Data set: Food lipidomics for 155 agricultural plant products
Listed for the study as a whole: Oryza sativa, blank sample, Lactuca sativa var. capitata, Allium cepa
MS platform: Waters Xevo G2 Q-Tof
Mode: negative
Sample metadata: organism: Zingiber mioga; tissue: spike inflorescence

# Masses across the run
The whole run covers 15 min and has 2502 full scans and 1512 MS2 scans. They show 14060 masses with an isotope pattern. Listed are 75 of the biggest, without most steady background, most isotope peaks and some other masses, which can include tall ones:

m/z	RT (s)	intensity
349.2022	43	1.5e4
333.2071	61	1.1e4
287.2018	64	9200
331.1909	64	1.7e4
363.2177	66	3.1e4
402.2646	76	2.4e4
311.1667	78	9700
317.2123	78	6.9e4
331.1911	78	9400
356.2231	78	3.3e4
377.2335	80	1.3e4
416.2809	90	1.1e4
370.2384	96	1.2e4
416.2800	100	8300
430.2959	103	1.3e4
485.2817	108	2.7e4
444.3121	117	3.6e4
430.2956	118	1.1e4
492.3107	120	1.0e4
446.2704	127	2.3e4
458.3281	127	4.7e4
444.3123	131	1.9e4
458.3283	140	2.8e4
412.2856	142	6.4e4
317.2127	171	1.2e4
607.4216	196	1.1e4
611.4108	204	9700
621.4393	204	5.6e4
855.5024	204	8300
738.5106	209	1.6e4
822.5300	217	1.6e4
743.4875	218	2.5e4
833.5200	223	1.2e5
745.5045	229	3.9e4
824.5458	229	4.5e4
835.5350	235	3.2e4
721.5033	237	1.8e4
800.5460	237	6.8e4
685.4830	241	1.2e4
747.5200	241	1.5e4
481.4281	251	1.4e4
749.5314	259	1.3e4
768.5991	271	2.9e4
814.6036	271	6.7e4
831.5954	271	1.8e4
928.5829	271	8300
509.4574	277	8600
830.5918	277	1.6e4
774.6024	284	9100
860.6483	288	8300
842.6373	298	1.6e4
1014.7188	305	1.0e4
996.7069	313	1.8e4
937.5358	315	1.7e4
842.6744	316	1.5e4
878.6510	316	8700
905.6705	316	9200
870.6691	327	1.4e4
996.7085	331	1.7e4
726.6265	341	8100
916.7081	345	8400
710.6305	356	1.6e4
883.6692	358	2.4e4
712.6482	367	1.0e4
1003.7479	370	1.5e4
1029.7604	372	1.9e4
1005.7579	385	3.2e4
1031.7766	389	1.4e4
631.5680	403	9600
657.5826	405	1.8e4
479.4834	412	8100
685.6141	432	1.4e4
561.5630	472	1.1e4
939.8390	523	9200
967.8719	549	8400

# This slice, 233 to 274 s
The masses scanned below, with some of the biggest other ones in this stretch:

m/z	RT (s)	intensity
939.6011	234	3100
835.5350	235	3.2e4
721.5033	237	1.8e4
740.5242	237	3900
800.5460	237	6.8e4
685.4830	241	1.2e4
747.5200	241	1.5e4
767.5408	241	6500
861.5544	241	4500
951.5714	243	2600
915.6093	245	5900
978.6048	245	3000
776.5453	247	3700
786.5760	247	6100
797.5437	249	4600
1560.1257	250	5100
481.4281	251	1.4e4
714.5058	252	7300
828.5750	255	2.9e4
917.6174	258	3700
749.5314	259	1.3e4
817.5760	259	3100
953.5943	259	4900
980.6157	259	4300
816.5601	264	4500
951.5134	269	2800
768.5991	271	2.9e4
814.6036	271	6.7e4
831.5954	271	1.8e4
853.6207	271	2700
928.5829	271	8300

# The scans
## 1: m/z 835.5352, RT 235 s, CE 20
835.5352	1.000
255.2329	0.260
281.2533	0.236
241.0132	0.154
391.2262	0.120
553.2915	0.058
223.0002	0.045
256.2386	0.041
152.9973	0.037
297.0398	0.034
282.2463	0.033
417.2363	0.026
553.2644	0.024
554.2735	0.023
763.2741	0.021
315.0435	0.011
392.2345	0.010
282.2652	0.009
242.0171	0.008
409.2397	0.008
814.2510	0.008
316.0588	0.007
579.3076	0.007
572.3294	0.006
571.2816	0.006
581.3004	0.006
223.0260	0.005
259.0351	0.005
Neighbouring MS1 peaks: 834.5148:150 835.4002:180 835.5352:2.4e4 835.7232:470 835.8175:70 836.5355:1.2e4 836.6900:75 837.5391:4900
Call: Ion C43H80O13P-, likely [M-H]- of C43H81O13P; structure open. Confidence 0.97. Class: Glycerophospholipids.
Annotated peaks:
- 835.5352 precursor
- 255.2329 C16H31O2-
- 223.0002 C6H8O7P-

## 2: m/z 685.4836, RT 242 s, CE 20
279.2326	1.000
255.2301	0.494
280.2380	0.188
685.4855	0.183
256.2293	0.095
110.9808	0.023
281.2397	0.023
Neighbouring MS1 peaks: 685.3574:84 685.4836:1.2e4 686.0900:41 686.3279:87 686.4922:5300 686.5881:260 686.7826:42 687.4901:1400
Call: Best ion formula, uncertain: C38H70O8P-. The call may need more than this one scan. Confidence 0.66.
Chance of each structure for C38H71O8P [M-H]-:
- CCCCCC=CCC=CCCCCCCCC(=O)OC(COC(=O)CCCCCCCCCCCCCCC)COP(=O)(O)OC 19%
- other 81%
Annotated peaks:
- 685.4855 precursor
- 279.2326 C18H31O2-

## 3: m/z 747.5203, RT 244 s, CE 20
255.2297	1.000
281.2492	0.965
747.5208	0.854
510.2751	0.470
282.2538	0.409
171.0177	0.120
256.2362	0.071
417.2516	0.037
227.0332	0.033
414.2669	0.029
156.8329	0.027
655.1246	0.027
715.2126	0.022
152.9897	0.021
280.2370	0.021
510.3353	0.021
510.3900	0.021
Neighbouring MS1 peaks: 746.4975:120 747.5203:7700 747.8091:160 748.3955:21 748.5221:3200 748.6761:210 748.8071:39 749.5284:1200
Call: The ion is C40H76O10P-. A better scan would help confirm this.

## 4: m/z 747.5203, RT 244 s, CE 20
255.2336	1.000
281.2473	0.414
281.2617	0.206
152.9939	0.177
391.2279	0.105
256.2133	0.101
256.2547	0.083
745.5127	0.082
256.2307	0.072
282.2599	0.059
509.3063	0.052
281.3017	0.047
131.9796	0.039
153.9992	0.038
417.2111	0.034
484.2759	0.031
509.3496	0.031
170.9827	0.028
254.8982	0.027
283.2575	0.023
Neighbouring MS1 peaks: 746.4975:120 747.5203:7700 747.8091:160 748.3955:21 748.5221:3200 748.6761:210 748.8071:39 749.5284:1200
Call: Best ion formula, uncertain: C40H76O10P-.
Annotated peaks:
- 281.2473 C18H33O2-
- 255.2336 C16H31O2-

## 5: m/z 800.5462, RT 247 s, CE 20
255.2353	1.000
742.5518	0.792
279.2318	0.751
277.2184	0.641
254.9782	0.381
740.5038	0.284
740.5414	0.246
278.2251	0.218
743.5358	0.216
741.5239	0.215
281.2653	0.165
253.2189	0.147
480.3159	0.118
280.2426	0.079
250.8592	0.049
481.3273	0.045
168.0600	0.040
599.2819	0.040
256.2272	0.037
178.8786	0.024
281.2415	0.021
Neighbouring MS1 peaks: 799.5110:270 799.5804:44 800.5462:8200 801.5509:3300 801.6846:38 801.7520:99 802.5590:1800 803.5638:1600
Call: The ion is C43H79NO10P-. Confidence 0.97. Class: Glycerophospholipids. A better scan would help confirm this.
Annotated peaks:
- 740.5038 C41H73O9P-•
- 481.3273 C24H50O7P-
- 279.2318 C18H31O2-
- 277.2184 C18H29O2-
- 253.2189 C16H29O2-

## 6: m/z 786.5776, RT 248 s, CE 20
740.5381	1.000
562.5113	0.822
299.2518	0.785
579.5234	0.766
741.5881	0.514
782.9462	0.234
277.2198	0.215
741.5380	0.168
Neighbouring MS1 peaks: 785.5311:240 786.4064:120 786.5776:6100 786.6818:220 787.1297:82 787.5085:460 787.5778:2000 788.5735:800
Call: Best ion formula, uncertain: C43H80NO11-. A better scan would help confirm this.

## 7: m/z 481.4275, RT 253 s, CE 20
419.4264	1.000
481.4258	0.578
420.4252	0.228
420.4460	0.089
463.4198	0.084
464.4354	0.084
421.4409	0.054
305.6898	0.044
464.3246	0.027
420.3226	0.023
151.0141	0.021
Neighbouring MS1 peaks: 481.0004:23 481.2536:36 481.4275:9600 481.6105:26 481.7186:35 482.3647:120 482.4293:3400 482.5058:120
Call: Tentative formulas, best first: C30H57O4-, score 0.94. If right, neutral C30H58O4, [M-H]-.

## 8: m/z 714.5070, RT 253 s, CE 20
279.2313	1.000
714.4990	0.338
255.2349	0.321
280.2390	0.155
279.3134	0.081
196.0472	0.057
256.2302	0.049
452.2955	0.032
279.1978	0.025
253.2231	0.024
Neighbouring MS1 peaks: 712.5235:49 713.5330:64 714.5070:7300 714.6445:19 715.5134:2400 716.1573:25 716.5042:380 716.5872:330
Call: Ion C39H73NO8P-, likely [M-H]- of C39H74NO8P; structure open. Confidence 0.98. Class: Glycerophospholipids.
Annotated peaks:
- 279.2313 C18H31O2-

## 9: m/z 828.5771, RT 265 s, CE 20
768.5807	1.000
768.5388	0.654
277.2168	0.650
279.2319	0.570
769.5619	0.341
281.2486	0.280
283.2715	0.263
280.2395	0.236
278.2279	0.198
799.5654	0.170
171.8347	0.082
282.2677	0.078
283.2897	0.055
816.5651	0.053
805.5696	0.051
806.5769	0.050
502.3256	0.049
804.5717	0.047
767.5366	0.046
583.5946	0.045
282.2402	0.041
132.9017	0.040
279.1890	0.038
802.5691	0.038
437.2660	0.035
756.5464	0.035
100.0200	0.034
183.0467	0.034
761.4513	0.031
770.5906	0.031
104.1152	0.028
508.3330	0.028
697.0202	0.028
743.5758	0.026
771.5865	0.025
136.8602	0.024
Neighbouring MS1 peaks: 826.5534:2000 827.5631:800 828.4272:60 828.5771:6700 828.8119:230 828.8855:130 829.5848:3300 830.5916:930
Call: The ion is C45H83NO10P-.

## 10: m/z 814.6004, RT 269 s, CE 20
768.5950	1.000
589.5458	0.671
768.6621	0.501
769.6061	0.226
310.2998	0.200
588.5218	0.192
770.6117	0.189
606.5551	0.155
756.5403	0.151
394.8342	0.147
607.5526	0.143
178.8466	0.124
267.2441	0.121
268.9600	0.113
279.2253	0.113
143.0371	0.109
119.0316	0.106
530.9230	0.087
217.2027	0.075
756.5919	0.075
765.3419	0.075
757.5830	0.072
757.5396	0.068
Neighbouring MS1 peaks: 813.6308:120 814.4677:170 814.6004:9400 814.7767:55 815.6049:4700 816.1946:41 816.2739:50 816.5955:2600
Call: Best ion formula, uncertain: C45H84NO11-. Confidence 0.51.
Annotated peaks:
- 770.6117 C44H84NO9-
- 769.6061 C44H83NO9-•
- 768.5950 C44H82NO9-
- 757.5830 C43H81O10-
- 756.5403 C42H76O11-•
- 589.5458 C38H71NO3-•
- 588.5218 C34H70NO6-
- 143.0371 C9H5NO-•

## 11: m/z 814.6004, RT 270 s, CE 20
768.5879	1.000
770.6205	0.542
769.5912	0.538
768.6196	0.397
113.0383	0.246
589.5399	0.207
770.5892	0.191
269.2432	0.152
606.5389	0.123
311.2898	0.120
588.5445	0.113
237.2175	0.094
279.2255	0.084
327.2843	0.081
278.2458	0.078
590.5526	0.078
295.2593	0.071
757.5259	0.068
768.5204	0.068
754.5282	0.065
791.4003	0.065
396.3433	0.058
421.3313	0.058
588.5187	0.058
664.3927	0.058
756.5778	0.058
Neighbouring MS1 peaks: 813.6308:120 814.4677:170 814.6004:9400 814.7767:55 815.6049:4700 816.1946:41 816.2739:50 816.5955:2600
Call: Best ion formula, uncertain: C45H84NO11-. A better scan would help confirm this.

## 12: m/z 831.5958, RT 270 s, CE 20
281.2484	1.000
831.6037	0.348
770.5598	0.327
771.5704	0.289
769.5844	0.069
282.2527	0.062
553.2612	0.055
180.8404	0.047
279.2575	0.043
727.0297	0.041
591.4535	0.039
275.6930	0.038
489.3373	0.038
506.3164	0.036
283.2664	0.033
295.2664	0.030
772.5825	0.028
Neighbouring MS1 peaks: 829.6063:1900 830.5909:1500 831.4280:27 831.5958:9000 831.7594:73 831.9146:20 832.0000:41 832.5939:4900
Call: Elutes with scan 10, and together they fit one molecule, C44H83NO9, as [M+HCOO]- there and [M+NO3]- here. Without that clue: [M+HCOO]- of PC 36:2, C44H84NO8P. What was isolated is the M+1 isotope of that ion. Confidence 0.93.

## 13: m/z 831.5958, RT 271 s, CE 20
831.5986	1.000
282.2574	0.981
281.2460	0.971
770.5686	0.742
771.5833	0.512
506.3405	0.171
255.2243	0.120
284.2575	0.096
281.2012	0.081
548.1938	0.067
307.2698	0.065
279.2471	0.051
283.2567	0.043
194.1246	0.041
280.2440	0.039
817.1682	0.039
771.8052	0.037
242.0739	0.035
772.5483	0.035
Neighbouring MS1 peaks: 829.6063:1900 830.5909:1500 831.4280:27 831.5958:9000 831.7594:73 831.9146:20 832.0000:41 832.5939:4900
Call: Comes out with scan 10, and the two masses fit one molecule, C44H83NO9, as [M+HCOO]- there and [M+NO3]- here. Without that clue: [M+HCOO]- of PC 36:2, C44H84NO8P. What was isolated is the M+1 isotope of that ion. Confidence 0.93.

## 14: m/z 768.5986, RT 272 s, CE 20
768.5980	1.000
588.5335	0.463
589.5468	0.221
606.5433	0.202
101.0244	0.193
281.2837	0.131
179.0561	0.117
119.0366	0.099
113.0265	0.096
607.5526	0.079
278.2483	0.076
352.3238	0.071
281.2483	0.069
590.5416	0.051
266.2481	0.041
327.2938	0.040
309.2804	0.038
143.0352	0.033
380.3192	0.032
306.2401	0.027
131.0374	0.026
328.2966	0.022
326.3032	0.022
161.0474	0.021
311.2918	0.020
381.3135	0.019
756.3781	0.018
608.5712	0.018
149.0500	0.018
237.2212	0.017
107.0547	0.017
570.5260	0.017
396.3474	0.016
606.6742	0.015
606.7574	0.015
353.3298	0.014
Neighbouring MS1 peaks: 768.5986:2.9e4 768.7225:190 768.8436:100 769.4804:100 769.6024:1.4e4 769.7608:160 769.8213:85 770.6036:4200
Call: Comes out with scan 10, and the two masses fit one molecule, C44H83NO9, as [M+HCOO]- there and [M-H]- here. That would make the ion C44H82NO9-.
Annotated peaks:
- 768.5980 precursor
- 606.5433 C38H72NO4-
- 590.5416 C42H70O-•
- 589.5468 C38H71NO3-•
- 380.3192 C23H42NO3-
- 352.3238 C22H42NO2-
- 309.2804 C20H37O2-
- 281.2837 C19H37O-
- 281.2483 C18H33O2-
- 278.2483 C18H32NO-
- 266.2481 C17H32NO-
- 179.0561 C6H11O6-
- 143.0352 C6H7O4-
- 101.0244 C4H5O3-

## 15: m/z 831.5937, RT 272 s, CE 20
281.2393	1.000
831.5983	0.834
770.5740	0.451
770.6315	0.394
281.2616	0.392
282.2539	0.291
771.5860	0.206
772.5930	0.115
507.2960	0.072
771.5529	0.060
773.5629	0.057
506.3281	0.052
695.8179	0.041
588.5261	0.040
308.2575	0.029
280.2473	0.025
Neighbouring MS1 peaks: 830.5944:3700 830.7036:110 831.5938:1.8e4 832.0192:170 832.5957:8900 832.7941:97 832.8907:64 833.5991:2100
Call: Appears at about the same time as scan 14, and together they fit one molecule, C44H83NO9, as [M-H]- there and [M+NO3]- here. Going by this scan only: Likely the lipid PC 36:2 (C44H84NO8P, [M+HCOO]-). What was isolated is the M+1 isotope of that ion. Confidence 0.89.

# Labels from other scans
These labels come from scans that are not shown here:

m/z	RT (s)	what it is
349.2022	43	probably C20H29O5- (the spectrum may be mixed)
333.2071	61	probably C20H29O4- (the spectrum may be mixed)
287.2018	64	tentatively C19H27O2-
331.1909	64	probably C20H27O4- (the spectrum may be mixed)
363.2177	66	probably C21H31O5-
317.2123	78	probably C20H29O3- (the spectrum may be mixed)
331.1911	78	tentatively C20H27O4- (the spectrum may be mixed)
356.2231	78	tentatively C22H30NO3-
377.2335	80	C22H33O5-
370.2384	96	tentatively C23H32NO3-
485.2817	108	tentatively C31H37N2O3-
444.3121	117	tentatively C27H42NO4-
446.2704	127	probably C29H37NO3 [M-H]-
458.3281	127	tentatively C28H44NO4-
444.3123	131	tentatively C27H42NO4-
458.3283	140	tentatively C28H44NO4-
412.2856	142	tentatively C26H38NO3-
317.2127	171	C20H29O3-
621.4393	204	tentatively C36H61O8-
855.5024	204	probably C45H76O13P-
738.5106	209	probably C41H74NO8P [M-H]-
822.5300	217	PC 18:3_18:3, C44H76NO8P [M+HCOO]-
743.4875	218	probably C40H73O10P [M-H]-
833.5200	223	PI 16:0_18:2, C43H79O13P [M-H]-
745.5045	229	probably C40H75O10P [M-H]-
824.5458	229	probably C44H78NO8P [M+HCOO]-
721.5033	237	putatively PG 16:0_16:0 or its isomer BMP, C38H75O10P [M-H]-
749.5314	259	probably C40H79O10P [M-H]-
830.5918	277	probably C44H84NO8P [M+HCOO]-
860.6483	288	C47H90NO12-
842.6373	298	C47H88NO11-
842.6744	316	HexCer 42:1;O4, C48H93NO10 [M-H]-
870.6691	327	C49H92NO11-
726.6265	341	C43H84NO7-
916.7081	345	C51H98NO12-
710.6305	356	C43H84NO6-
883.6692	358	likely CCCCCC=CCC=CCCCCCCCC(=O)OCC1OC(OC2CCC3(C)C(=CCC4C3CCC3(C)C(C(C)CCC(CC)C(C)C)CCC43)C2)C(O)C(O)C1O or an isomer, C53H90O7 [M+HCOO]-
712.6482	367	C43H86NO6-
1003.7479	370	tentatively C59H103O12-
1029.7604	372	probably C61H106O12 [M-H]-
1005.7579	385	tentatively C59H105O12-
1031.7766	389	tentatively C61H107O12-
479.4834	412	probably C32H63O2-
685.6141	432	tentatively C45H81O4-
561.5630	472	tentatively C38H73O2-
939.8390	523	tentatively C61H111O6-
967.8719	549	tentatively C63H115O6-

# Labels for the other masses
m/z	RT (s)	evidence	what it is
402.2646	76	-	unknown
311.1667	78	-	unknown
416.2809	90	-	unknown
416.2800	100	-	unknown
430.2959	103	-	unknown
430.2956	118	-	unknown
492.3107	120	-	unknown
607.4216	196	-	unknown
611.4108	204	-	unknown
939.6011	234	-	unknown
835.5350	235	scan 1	probably C43H81O13P [M-H]-
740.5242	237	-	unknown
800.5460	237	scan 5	probably C43H79NO10P-
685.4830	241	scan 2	tentatively C38H70O8P-
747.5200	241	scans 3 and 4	probably C40H76O10P-
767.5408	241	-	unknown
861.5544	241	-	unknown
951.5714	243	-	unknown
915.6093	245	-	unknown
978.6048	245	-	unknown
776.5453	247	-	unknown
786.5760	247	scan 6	tentatively C43H80NO11-
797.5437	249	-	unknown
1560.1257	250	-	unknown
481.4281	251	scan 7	unknown
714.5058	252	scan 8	probably C39H74NO8P [M-H]-
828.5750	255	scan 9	probably C45H83NO10P-
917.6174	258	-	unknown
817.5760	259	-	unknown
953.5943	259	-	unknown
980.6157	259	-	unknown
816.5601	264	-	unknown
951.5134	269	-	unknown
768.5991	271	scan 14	probably C44H83NO9 [M-H]-
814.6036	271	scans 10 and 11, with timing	probably [M+HCOO]- of the molecule that gives 768.5991 (C44H83NO9)
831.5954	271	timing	probably [M+NO3]- of the molecule that gives 768.5991 (C44H83NO9)
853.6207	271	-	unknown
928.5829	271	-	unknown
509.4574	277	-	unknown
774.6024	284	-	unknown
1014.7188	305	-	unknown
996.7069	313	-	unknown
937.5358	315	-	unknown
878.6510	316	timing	probably [M+Cl]- of the molecule that gives 842.6744 (HexCer 42:1;O4)
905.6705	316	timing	probably [M+NO3]- of the molecule that gives 842.6744 (HexCer 42:1;O4)
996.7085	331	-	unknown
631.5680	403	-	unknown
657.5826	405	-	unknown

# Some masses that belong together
- At 271 s, 3 masses probably come from one molecule, C44H83NO9: 768.5991 [M-H]-, 814.6036 [M+HCOO]- and 831.5954 [M+NO3]-.
- At 316 s, 3 masses probably come from one molecule, HexCer 42:1;O4 (C48H93NO10): 842.6744 [M-H]-, 878.6510 [M+Cl]- and 905.6705 [M+NO3]-.